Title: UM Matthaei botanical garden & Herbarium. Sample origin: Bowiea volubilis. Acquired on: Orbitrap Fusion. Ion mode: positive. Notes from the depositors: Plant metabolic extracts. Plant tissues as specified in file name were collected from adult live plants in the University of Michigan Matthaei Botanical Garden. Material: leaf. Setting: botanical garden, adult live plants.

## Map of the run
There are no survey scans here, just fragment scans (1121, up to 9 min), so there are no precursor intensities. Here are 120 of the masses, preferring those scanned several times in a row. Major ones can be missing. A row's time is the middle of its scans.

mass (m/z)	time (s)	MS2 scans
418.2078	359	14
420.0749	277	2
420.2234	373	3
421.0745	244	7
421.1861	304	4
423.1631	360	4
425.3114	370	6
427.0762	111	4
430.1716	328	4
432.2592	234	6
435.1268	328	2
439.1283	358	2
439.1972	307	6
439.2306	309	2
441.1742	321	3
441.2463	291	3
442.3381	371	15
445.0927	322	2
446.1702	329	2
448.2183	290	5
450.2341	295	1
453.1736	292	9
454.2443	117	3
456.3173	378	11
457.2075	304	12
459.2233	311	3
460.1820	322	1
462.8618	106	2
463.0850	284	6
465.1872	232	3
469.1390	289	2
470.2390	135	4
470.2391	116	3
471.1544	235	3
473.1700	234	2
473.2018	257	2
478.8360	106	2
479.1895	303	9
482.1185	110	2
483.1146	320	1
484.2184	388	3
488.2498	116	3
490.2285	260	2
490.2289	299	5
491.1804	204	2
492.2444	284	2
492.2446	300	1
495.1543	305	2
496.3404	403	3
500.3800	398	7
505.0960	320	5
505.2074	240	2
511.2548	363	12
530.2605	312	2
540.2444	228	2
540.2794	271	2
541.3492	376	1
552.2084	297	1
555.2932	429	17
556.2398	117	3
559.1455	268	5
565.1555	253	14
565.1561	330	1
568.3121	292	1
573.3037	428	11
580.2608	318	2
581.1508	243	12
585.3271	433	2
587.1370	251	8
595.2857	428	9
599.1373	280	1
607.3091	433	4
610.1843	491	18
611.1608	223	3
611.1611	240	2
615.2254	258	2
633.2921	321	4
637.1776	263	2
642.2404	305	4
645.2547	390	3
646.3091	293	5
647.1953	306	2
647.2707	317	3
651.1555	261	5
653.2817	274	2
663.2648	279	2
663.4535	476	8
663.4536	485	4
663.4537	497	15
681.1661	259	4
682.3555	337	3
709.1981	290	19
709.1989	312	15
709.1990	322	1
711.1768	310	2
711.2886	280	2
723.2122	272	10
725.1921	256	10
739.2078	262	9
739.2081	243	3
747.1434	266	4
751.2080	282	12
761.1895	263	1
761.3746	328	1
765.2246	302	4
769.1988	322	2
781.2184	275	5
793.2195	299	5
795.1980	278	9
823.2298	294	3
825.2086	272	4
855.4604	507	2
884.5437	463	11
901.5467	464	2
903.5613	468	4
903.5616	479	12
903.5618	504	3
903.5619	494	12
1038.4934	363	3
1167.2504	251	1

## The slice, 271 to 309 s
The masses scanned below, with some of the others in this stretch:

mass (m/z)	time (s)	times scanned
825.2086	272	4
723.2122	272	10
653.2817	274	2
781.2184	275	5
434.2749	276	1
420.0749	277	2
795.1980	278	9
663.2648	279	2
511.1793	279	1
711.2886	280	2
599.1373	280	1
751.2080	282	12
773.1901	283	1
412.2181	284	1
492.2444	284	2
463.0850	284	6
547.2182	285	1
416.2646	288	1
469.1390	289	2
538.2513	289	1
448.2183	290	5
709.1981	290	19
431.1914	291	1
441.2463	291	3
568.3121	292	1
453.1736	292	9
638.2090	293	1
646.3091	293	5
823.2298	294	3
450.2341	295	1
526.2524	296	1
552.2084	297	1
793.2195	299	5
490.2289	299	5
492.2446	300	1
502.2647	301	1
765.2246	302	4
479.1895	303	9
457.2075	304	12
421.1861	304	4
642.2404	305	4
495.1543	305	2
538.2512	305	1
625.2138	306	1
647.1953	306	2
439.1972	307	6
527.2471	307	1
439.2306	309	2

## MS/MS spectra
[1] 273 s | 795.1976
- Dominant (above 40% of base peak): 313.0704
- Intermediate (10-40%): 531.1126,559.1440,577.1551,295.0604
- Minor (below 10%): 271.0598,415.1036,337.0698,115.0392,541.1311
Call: Ion C35H39O21+, likely [M+H]+ of C35H38O21; structure open. Estimated probability 0.92. Likely class: Flavonoids.
Peaks: 577.1551: C27H29O14+ | 559.1440: C27H27O13+ | 531.1126: C25H23O13+ | 415.1036: C21H19O9+ | 337.0698: C19H13O6+ | 313.0704: C17H13O6+ | 295.0604: C17H11O5+ | 271.0598: C15H11O5+ | 115.0392: C5H7O3+

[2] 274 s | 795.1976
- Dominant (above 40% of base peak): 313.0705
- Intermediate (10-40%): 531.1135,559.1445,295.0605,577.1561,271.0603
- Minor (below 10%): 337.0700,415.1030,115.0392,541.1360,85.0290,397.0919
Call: Ion C35H39O21+, likely [M+H]+ of C35H38O21; structure open. Estimated probability 0.92. Likely class: Flavonoids.
Peaks: 577.1561: C27H29O14+ | 559.1445: C27H27O13+ | 541.1360: C27H25O12+ | 531.1135: C25H23O13+ | 415.1030: C21H19O9+ | 397.0919: C21H17O8+ | 337.0700: C19H13O6+ | 313.0705: C17H13O6+ | 295.0605: C17H11O5+ | 271.0603: C15H11O5+ | 115.0392: C5H7O3+ | 85.0290: C4H5O2+

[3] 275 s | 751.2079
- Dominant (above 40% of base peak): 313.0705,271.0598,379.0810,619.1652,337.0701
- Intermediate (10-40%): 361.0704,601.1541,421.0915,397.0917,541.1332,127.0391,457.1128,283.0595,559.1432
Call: Ion C34H39O19+, likely [M+H]+ of C34H38O19; structure open. Estimated probability 0.93. Likely class: Flavonoids.
Peaks: 619.1652: C29H31O15+ (loss of C5H8O4) | 601.1541: C29H29O14+ (loss of C5H10O5) | 559.1432: C27H27O13+ (loss of C7H12O6) | 541.1332: C27H25O12+ | 457.1128: C23H21O10+ | 421.0915: C23H17O8+ | 397.0917: C21H17O8+ | 379.0810: C21H15O7+ | 361.0704: C21H13O6+ | 337.0701: C19H13O6+ | 313.0705: C17H13O6+ | 283.0595: C16H11O5+ | 271.0598: C15H11O5+ | 127.0391: C6H7O3+

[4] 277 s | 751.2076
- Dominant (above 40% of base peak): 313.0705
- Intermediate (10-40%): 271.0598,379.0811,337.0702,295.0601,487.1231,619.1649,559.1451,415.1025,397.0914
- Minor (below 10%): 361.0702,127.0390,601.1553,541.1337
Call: Ion C34H39O19+, likely [M+H]+ of C34H38O19; structure open. Estimated probability 0.97. Likely class: Flavonoids.
Peaks: 619.1649: C29H31O15+ (loss of C5H8O4) | 601.1553: C29H29O14+ (loss of C5H10O5) | 559.1451: C27H27O13+ (loss of C7H12O6) | 541.1337: C27H25O12+ | 487.1231: C24H23O11+ | 415.1025: C21H19O9+ | 397.0914: C21H17O8+ | 379.0811: C21H15O7+ | 361.0702: C21H13O6+ | 337.0702: C19H13O6+ | 313.0705: C17H13O6+ | 295.0601: C17H11O5+ | 271.0598: C15H11O5+ | 127.0390: C6H7O3+

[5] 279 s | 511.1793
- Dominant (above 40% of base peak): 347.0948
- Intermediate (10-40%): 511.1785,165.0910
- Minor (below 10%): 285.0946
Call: Ion C22H32NaO12+, likely [M+Na]+ of C22H32O12; structure open. Estimated probability 0.90.
Chance of each structure for C22H32O12 [M+Na]+: COc1ccc(C(C)OC2OC(COC(=O)CC(C)(O)CC(=O)O)C(O)C(O)C2O)cc1OC (in silico) (16%) | other (84%)
Peaks: 511.1785: C22H32NaO12+ precursor | 347.0948: C12H20NaO10+ (loss of C10H12O2) | 285.0946: C11H18NaO7+ | 165.0910: C10H13O2+

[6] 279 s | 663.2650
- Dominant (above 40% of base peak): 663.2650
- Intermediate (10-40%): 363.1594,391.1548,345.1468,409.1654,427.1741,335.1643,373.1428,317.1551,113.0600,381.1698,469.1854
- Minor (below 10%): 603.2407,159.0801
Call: Ion C33H43O14+, likely [M+H]+ of C33H42O14; structure open. Estimated probability 0.90.
Peaks: 663.2650: C33H43O14+ precursor | 469.1854: C26H29O8+ (loss of C7H14O6) | 427.1741: C24H27O7+ | 409.1654: C24H25O6+ | 391.1548: C24H23O5+ | 381.1698: C23H25O5+ | 363.1594: C23H23O4+ | 335.1643: C22H23O3+ | 317.1551: C22H21O2+ | 159.0801: C11H11O+ | 113.0600: C6H9O2+

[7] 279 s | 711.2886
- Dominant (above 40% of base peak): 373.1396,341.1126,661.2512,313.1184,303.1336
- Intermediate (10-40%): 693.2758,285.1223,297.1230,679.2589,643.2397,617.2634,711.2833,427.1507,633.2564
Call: Tentative composition C35H43N4O12+. Estimated probability 0.52.
Peaks: 711.2833: C35H43N4O12+ precursor | 693.2758: C35H41N4O11+ (loss of H2O) | 679.2589: C34H39N4O11+ (loss of CH4O) | 661.2512: C34H37N4O10+ | 643.2397: C34H35N4O9+ | 633.2564: C33H37N4O9+ (loss of C2H6O3) | 617.2634: C33H37N4O8+ (loss of C2H6O4) | 427.1507: C22H23N2O7+ | 373.1396: C19H21N2O6+ | 341.1126: C18H17N2O5+ | 313.1184: C17H17N2O4+ | 303.1336: C16H19N2O4+ | 297.1230: C17H17N2O3+ | 285.1223: C16H17N2O3+

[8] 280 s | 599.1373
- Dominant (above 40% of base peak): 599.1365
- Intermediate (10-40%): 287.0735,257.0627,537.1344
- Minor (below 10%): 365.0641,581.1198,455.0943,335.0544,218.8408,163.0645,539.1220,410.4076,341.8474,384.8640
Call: Composition C27H28NaO14+; not identified further. Estimated probability 0.98.
Chance of each structure for C27H28O14 [M+Na]+: Vitexin 6''-(3-hydroxy-3-methylglutarate), CC(O)(CC(=O)O)CC(=O)OCC1OC(c2c(O)cc(O)c3c(=O)cc(-c4ccc(O)cc4)oc23)C(O)C(O)C1O (24%) | Chamaemeloside, CC(O)(CC(=O)O)CC(=O)OCC1OC(Oc2cc(O)c3c(=O)cc(-c4ccc(O)cc4)oc3c2)C(O)C(O)C1O (17%) | CC(O)(CC(=O)O)CC(=O)OC1C(CO)OC(c2c(O)cc(O)c3c(=O)cc(-c4ccc(O)cc4)oc23)C(O)C1O (3%) | other (56%)
Peaks: 599.1365: C27H28NaO14+ precursor | 455.0943: C21H20NaO10+ (loss of C6H8O4) | 287.0735: C10H16NaO8+ | 257.0627: C9H14NaO7+

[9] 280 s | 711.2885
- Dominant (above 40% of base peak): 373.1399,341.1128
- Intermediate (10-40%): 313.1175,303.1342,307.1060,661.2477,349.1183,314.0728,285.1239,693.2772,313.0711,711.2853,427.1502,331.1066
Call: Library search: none. Tentative formulas, best first: C35H43N4O12+ 0.09. Losses from the precursor: H2O to 693.2772.

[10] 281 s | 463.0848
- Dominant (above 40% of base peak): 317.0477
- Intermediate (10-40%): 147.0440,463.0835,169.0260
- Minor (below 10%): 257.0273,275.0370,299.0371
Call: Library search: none. Tentative formulas, best first: C19H20NaO12+ 0.81. The first would be C19H20O12 as [M+Na]+. Assuming C19H20NaO12+: assigned ions: 317.0477 C10H14NaO10+, 299.0371 C10H12NaO9+, 275.0370 C8H12NaO9+, 257.0273 C8H10NaO8+, 169.0260 C9H6NaO2+, 147.0440 C9H7O2+.

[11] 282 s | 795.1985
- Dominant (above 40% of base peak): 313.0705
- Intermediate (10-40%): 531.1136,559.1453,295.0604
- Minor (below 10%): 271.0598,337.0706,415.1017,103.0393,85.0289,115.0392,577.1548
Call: Ion C35H39O21+, likely [M+H]+ of C35H38O21; structure open. Estimated probability 0.92. Likely class: Flavonoids.
Peaks: 577.1548: C27H29O14+ | 559.1453: C27H27O13+ | 531.1136: C25H23O13+ | 415.1017: C21H19O9+ | 337.0706: C19H13O6+ | 313.0705: C17H13O6+ | 295.0604: C17H11O5+ | 271.0598: C15H11O5+ | 115.0392: C5H7O3+ | 103.0393: C4H7O3+ | 85.0289: C4H5O2+

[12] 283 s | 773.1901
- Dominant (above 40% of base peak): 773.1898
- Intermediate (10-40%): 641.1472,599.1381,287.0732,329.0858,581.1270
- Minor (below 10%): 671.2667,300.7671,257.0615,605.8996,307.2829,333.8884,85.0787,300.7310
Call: Elutes with scan 3, and the two masses fit one molecule, C34H38O19, as [M+H]+ there and [M+Na]+ here. So this ion is probably C34H38NaO19+.
Peaks: 773.1898: C34H38NaO19+ precursor | 641.1472: C29H30NaO15+ (loss of C5H8O4) | 287.0732: C10H16NaO8+

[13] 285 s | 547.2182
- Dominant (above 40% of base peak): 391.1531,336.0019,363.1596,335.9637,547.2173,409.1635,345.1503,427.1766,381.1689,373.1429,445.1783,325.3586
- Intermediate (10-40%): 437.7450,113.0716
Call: Tentative composition C28H35O11+. A better scan would help confirm this.

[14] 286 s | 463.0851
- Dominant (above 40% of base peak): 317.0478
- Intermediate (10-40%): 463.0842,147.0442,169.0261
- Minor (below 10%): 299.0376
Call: Tentative composition C21H19O12+. A better scan would help confirm this.

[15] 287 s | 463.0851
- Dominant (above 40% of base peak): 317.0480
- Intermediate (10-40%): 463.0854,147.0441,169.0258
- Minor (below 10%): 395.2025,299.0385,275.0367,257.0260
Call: Tentative composition C21H19O12+. A better scan would help confirm this.

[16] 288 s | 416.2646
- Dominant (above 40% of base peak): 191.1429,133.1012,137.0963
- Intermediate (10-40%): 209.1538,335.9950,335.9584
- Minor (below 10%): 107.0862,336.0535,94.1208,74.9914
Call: Ion C21H38NO7+, likely [M+NH4]+ of C21H34O7; structure open. Estimated probability 0.72.
Peaks: 209.1538: C13H21O2+ | 191.1429: C13H19O+ | 137.0963: C9H13O+ | 133.1012: C10H13+ | 107.0862: C8H11+

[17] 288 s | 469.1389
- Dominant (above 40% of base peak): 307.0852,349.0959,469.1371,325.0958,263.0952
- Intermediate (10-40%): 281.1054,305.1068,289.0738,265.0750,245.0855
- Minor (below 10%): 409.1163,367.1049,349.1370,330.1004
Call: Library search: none. Tentative formulas, best first: C19H25N4O8S+ 0.15. Losses from the precursor: C6H10O5 to 307.0852.

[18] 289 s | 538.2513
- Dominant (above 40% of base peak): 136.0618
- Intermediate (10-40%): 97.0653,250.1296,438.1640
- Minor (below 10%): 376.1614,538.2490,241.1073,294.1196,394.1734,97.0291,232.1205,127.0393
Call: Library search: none. No confident formula. By mass alone: 97.0653 C6H9O+, 97.0291 C5H5O2+.

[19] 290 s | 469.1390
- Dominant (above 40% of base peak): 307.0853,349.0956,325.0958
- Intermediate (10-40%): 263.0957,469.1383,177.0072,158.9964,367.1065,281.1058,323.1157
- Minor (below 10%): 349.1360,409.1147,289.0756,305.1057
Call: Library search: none. Tentative formulas, best first: C19H25N4O8S+ 0.19. Losses from the precursor: C6H10O5 to 307.0853.

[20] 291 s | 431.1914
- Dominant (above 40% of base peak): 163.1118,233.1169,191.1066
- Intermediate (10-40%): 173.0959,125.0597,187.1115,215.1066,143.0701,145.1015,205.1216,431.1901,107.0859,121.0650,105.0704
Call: Ion C20H31O10+, likely [M+H]+ of C20H30O10; structure open. Estimated probability 0.83.
Peaks: 431.1901: C20H31O10+ precursor | 233.1169: C14H17O3+ (loss of C6H14O7) | 215.1066: C14H15O2+ | 205.1216: C13H17O2+ | 191.1066: C12H15O2+ | 187.1115: C13H15O+ | 173.0959: C12H13O+ | 163.1118: C11H15O+ | 145.1015: C11H13+ | 143.0701: C7H11O3+ | 125.0597: C7H9O2+ | 121.0650: C8H9O+ | 107.0859: C8H11+ | 105.0704: C8H9+

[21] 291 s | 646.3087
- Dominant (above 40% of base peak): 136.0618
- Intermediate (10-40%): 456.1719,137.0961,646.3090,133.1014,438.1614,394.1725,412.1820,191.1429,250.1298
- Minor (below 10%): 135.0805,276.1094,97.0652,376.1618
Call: Tentative composition C31H44N5O10+. Estimated probability 0.81.
Peaks: 646.3090: C31H44N5O10+ precursor | 456.1719: C18H26N5O9+ (loss of C13H18O) | 438.1614: C18H24N5O8+ | 412.1820: C17H26N5O7+ | 191.1429: C13H19O+ | 137.0961: C9H13O+ | 136.0618: C5H6N5+ | 135.0805: C9H11O+ | 133.1014: C10H13+ | 97.0652: C6H9O+

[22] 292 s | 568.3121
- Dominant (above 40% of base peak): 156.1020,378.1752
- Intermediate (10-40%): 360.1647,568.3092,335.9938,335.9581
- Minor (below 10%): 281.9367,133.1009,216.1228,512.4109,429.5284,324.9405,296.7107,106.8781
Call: Tentative composition C29H46NO10+. Estimated probability 0.76.
Peaks: 568.3092: C29H46NO10+ precursor | 378.1752: C16H28NO9+ (loss of C13H18O) | 360.1647: C16H26NO8+ | 216.1228: C10H18NO4+ | 156.1020: C8H14NO2+ | 133.1009: C10H13+

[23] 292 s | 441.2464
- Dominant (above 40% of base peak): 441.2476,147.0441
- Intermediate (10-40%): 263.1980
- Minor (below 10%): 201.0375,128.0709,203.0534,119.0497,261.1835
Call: Ion C21H38NaO8+, likely [M+Na]+ of C21H38O8; structure open. A better scan would help confirm this. Estimated probability 0.92.
Peaks: 441.2476: C21H38NaO8+ precursor | 263.1980: C15H28NaO2+ (loss of C6H10O6) | 261.1835: C15H26NaO2+ (loss of C6H12O6) | 203.0534: C6H12NaO6+ | 201.0375: C6H10NaO6+ | 147.0441: C9H7O2+ | 119.0497: C8H7O+

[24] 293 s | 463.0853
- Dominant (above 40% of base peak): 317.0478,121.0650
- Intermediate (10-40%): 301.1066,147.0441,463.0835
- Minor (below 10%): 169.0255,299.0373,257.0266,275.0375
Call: Tentative composition C21H19O12+. A better scan would help confirm this. Estimated probability 0.76.
Chance of each structure for C21H18O12 [M+H]+: Scutellarein-7-glucuronide, O=C(O)C1OC(Oc2cc3oc(-c4ccc(O)cc4)cc(=O)c3c(O)c2O)C(O)C(O)C1O (11%) | O=C(O)C1OC(Oc2c(-c3ccc(O)c(O)c3)oc3cccc(O)c3c2=O)C(O)C(O)C1O (3%) | other (86%)
Peaks: 463.0835: C21H19O12+ precursor | 301.1066: C17H17O5+ (loss of C4H2O7) | 147.0441: C9H7O2+ | 121.0650: C8H9O+

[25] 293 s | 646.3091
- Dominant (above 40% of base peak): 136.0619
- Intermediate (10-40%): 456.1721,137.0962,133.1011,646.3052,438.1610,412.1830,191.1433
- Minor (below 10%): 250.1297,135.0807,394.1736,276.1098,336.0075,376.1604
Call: Tentative composition C31H44N5O10+. Estimated probability 0.81.
Peaks: 646.3052: C31H44N5O10+ precursor | 456.1721: C18H26N5O9+ (loss of C13H18O) | 438.1610: C18H24N5O8+ | 412.1830: C17H26N5O7+ | 394.1736: C17H24N5O6+ | 276.1098: C12H14N5O3+ | 191.1433: C13H19O+ | 137.0962: C9H13O+ | 136.0619: C5H6N5+ | 135.0807: C9H11O+ | 133.1011: C10H13+

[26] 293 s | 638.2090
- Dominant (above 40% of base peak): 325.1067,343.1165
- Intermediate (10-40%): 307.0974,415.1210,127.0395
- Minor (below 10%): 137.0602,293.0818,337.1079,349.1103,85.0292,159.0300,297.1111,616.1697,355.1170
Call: Ion C29H36NO15+, likely [M+NH4]+ of C29H32O15; structure open. Estimated probability 0.96.
Peaks: 355.1170: C20H19O6+ | 343.1165: C19H19O6+ | 337.1079: C20H17O5+ | 325.1067: C19H17O5+ | 307.0974: C19H15O4+ | 297.1111: C18H17O4+ | 293.0818: C18H13O4+ | 137.0602: C8H9O2+ | 127.0395: C6H7O3+ | 85.0292: C4H5O2+

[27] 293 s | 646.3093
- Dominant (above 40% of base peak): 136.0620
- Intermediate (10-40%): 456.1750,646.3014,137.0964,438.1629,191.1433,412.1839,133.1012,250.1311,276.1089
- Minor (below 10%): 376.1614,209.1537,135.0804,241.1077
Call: Tentative composition C31H44N5O10+. Estimated probability 0.81.
Peaks: 646.3014: C31H44N5O10+ precursor | 438.1629: C18H24N5O8+ | 412.1839: C17H26N5O7+ | 250.1311: C11H16N5O2+ | 209.1537: C13H21O2+ | 191.1433: C13H19O+ | 137.0964: C9H13O+ | 136.0620: C5H6N5+ | 135.0804: C9H11O+ | 133.1012: C10H13+

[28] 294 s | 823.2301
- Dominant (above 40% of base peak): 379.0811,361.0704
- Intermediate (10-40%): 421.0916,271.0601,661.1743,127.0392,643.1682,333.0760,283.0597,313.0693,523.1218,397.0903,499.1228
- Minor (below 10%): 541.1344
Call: Ion C37H43O21+, likely [M+H]+ of C37H42O21; structure open. Estimated probability 0.95. Likely class: Flavonoids.
Peaks: 661.1743: C31H33O16+ (loss of C6H10O5) | 643.1682: C31H31O15+ (loss of C6H12O6) | 541.1344: C27H25O12+ | 523.1218: C27H23O11+ | 499.1228: C25H23O11+ | 421.0916: C23H17O8+ | 397.0903: C21H17O8+ | 379.0811: C21H15O7+ | 361.0704: C21H13O6+ | 333.0760: C20H13O5+ | 313.0693: C17H13O6+ | 283.0597: C16H11O5+ | 271.0601: C15H11O5+ | 127.0392: C6H7O3+

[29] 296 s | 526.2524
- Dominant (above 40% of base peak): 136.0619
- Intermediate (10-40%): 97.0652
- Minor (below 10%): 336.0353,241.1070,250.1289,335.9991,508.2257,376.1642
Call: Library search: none. No confident formula. By mass alone: 136.0619 C5H6N5+, 97.0652 C6H9O+. Often a marker: 136.0619 (protonated adenine); isomers are possible.

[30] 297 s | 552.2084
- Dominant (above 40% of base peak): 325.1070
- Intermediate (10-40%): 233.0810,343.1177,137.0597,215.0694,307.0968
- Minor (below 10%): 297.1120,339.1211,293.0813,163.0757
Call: Ion C26H34NO12+, likely [M+NH4]+ of C26H30O12; structure open. Estimated probability 0.94.
Chance of each structure for C26H30O12 [M+NH4]+: COc1cc(C2Oc3c(OC)cc(C=CC(=O)OC4OC(CO)C(O)C(O)C4O)cc3C2CO)ccc1O (in silico) (6%) | Aegineoside, COc1cc(C2Oc3c(OC)cc(C=CC(=O)O)cc3C2CO)ccc1OC1OC(CO)C(O)C(O)C1O (4%) | other (90%)
Peaks: 343.1177: C19H19O6+ | 325.1070: C19H17O5+ | 297.1120: C18H17O4+ | 293.0813: C18H13O4+ | 233.0810: C13H13O4+ | 215.0694: C13H11O3+ | 163.0757: C10H11O2+ | 137.0597: C8H9O2+

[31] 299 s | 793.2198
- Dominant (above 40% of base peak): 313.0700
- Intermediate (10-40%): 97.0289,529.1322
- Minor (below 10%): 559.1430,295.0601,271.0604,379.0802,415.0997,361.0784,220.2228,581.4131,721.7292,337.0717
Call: Tentative composition C36H41O20+. Estimated probability 0.64.
Peaks: 559.1430: C27H27O13+ | 529.1322: C26H25O12+ | 379.0802: C21H15O7+ | 361.0784: C14H17O11+ | 337.0717: C19H13O6+ | 313.0700: C17H13O6+ | 295.0601: C17H11O5+ | 271.0604: C15H11O5+ | 97.0289: C5H5O2+

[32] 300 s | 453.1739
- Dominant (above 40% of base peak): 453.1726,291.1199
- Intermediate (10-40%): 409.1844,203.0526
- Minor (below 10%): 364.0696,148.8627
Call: Comes out with scan 20, and the two masses fit one molecule, C20H30O10, as [M+H]+ there and [M+Na]+ here. The ion is then C20H30NaO10+.
Chance of each structure for C20H30O10 [M+Na]+: CC=C1C(OC2OC(CO)C(O)C(O)C2O)OC=C(C(C)=O)C1CC(=O)OCCC (26%) | other (74%)
Peaks: 453.1726: C20H30NaO10+ precursor | 409.1844: C19H30NaO8+ (loss of CO2) | 291.1199: C14H20NaO5+ (loss of C6H10O5) | 203.0526: C6H12NaO6+

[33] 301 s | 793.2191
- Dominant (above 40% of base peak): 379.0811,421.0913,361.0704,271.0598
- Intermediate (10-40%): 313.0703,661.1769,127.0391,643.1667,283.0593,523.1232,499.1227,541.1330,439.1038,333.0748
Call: Ion C36H41O20+, likely [M+H]+ of C36H40O20; structure open. Estimated probability 0.96.
Peaks: 661.1769: C31H33O16+ (loss of C5H8O4) | 643.1667: C31H31O15+ (loss of C5H10O5) | 541.1330: C27H25O12+ | 523.1232: C27H23O11+ | 499.1227: C25H23O11+ | 439.1038: C23H19O9+ | 421.0913: C23H17O8+ | 379.0811: C21H15O7+ | 361.0704: C21H13O6+ | 333.0748: C20H13O5+ | 313.0703: C17H13O6+ | 283.0593: C16H11O5+ | 271.0598: C15H11O5+ | 127.0391: C6H7O3+

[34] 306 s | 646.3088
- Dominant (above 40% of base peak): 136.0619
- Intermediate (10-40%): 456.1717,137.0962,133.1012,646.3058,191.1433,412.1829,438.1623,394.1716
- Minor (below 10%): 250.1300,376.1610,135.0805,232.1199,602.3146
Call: Tentative composition C31H44N5O10+. Estimated probability 0.81.
Peaks: 646.3058: C31H44N5O10+ precursor | 456.1717: C18H26N5O9+ (loss of C13H18O) | 438.1623: C18H24N5O8+ | 412.1829: C17H26N5O7+ | 232.1199: C11H14N5O+ | 191.1433: C13H19O+ | 137.0962: C9H13O+ | 136.0619: C5H6N5+ | 135.0805: C9H11O+ | 133.1012: C10H13+

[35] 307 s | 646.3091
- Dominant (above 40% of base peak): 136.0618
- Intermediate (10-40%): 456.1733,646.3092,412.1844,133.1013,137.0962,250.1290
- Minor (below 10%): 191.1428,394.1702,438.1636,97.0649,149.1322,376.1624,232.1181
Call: Tentative composition C31H44N5O10+. Estimated probability 0.81.
Peaks: 646.3092: C31H44N5O10+ precursor | 456.1733: C18H26N5O9+ (loss of C13H18O) | 438.1636: C18H24N5O8+ | 394.1702: C16H28NO10+ | 232.1181: C10H18NO5+ | 191.1428: C13H19O+ | 149.1322: C11H17+ | 137.0962: C9H13O+ | 136.0618: C5H6N5+ | 133.1013: C10H13+ | 97.0649: C6H9O+

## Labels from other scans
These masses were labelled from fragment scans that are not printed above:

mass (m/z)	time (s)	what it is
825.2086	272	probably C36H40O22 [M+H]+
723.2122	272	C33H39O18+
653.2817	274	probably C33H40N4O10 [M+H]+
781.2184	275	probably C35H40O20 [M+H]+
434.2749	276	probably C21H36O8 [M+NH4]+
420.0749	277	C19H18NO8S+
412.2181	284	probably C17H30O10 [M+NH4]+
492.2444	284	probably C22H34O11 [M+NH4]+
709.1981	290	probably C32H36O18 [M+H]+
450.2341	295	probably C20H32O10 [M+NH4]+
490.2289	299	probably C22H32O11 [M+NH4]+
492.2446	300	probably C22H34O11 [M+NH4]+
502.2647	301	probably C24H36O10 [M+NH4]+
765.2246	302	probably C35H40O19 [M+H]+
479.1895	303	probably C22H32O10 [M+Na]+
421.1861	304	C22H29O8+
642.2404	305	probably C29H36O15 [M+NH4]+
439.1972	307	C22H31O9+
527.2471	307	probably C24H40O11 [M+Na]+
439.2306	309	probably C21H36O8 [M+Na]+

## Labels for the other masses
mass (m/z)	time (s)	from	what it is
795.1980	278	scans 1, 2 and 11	probably C35H38O21 [M+H]+
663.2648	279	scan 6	probably C33H42O14 [M+H]+
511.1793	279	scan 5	probably C22H32O12 [M+Na]+
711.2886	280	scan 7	tentatively C35H43N4O12+
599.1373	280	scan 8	C27H28NaO14+
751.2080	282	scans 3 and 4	probably C34H38O19 [M+H]+
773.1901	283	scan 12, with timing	probably [M+Na]+ of the molecule that gives 751.2080 (C34H38O19)
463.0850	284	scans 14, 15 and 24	tentatively C21H19O12+
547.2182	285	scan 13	tentatively C28H35O11+
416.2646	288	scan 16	probably C21H34O7 [M+NH4]+
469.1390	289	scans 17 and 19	unassigned
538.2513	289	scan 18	unassigned
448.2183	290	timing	probably [M+NH4]+ of the molecule that gives 431.1914 (C20H30O10)
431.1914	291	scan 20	probably C20H30O10 [M+H]+
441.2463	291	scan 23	probably C21H38O8 [M+Na]+
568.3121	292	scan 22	tentatively C29H46NO10+
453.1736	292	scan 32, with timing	probably [M+Na]+ of the molecule that gives 431.1914 (C20H30O10)
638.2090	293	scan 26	probably C29H32O15 [M+NH4]+
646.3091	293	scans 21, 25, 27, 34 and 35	tentatively C31H44N5O10+
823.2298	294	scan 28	probably C37H42O21 [M+H]+
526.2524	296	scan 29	unassigned
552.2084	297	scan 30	probably C26H30O12 [M+NH4]+
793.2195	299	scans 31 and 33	probably C36H40O20 [M+H]+
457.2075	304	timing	probably [M+H]+ of the molecule that gives 479.1895 (C22H32O10)
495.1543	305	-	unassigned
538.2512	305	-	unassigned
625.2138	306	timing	probably [M+H]+ of the molecule that gives 642.2404 (C29H36O15)
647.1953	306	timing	probably [M+Na]+ of the molecule that gives 642.2404 (C29H36O15)

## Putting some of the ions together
- At 282 s, 2 masses probably come from one molecule, C34H38O19: 751.2080 [M+H]+ and 773.1901 [M+Na]+.
- At 291 s, 3 masses probably come from one molecule, C20H30O10: 431.1914 [M+H]+, 453.1736 [M+Na]+ and 448.2183 [M+NH4]+.
- At 303 s, 2 masses probably come from one molecule, C22H32O10: 479.1895 [M+Na]+ and 457.2075 [M+H]+.
- At 305 s, 3 masses probably come from one molecule, C29H36O15: 642.2404 [M+NH4]+, 625.2138 [M+H]+ and 647.1953 [M+Na]+.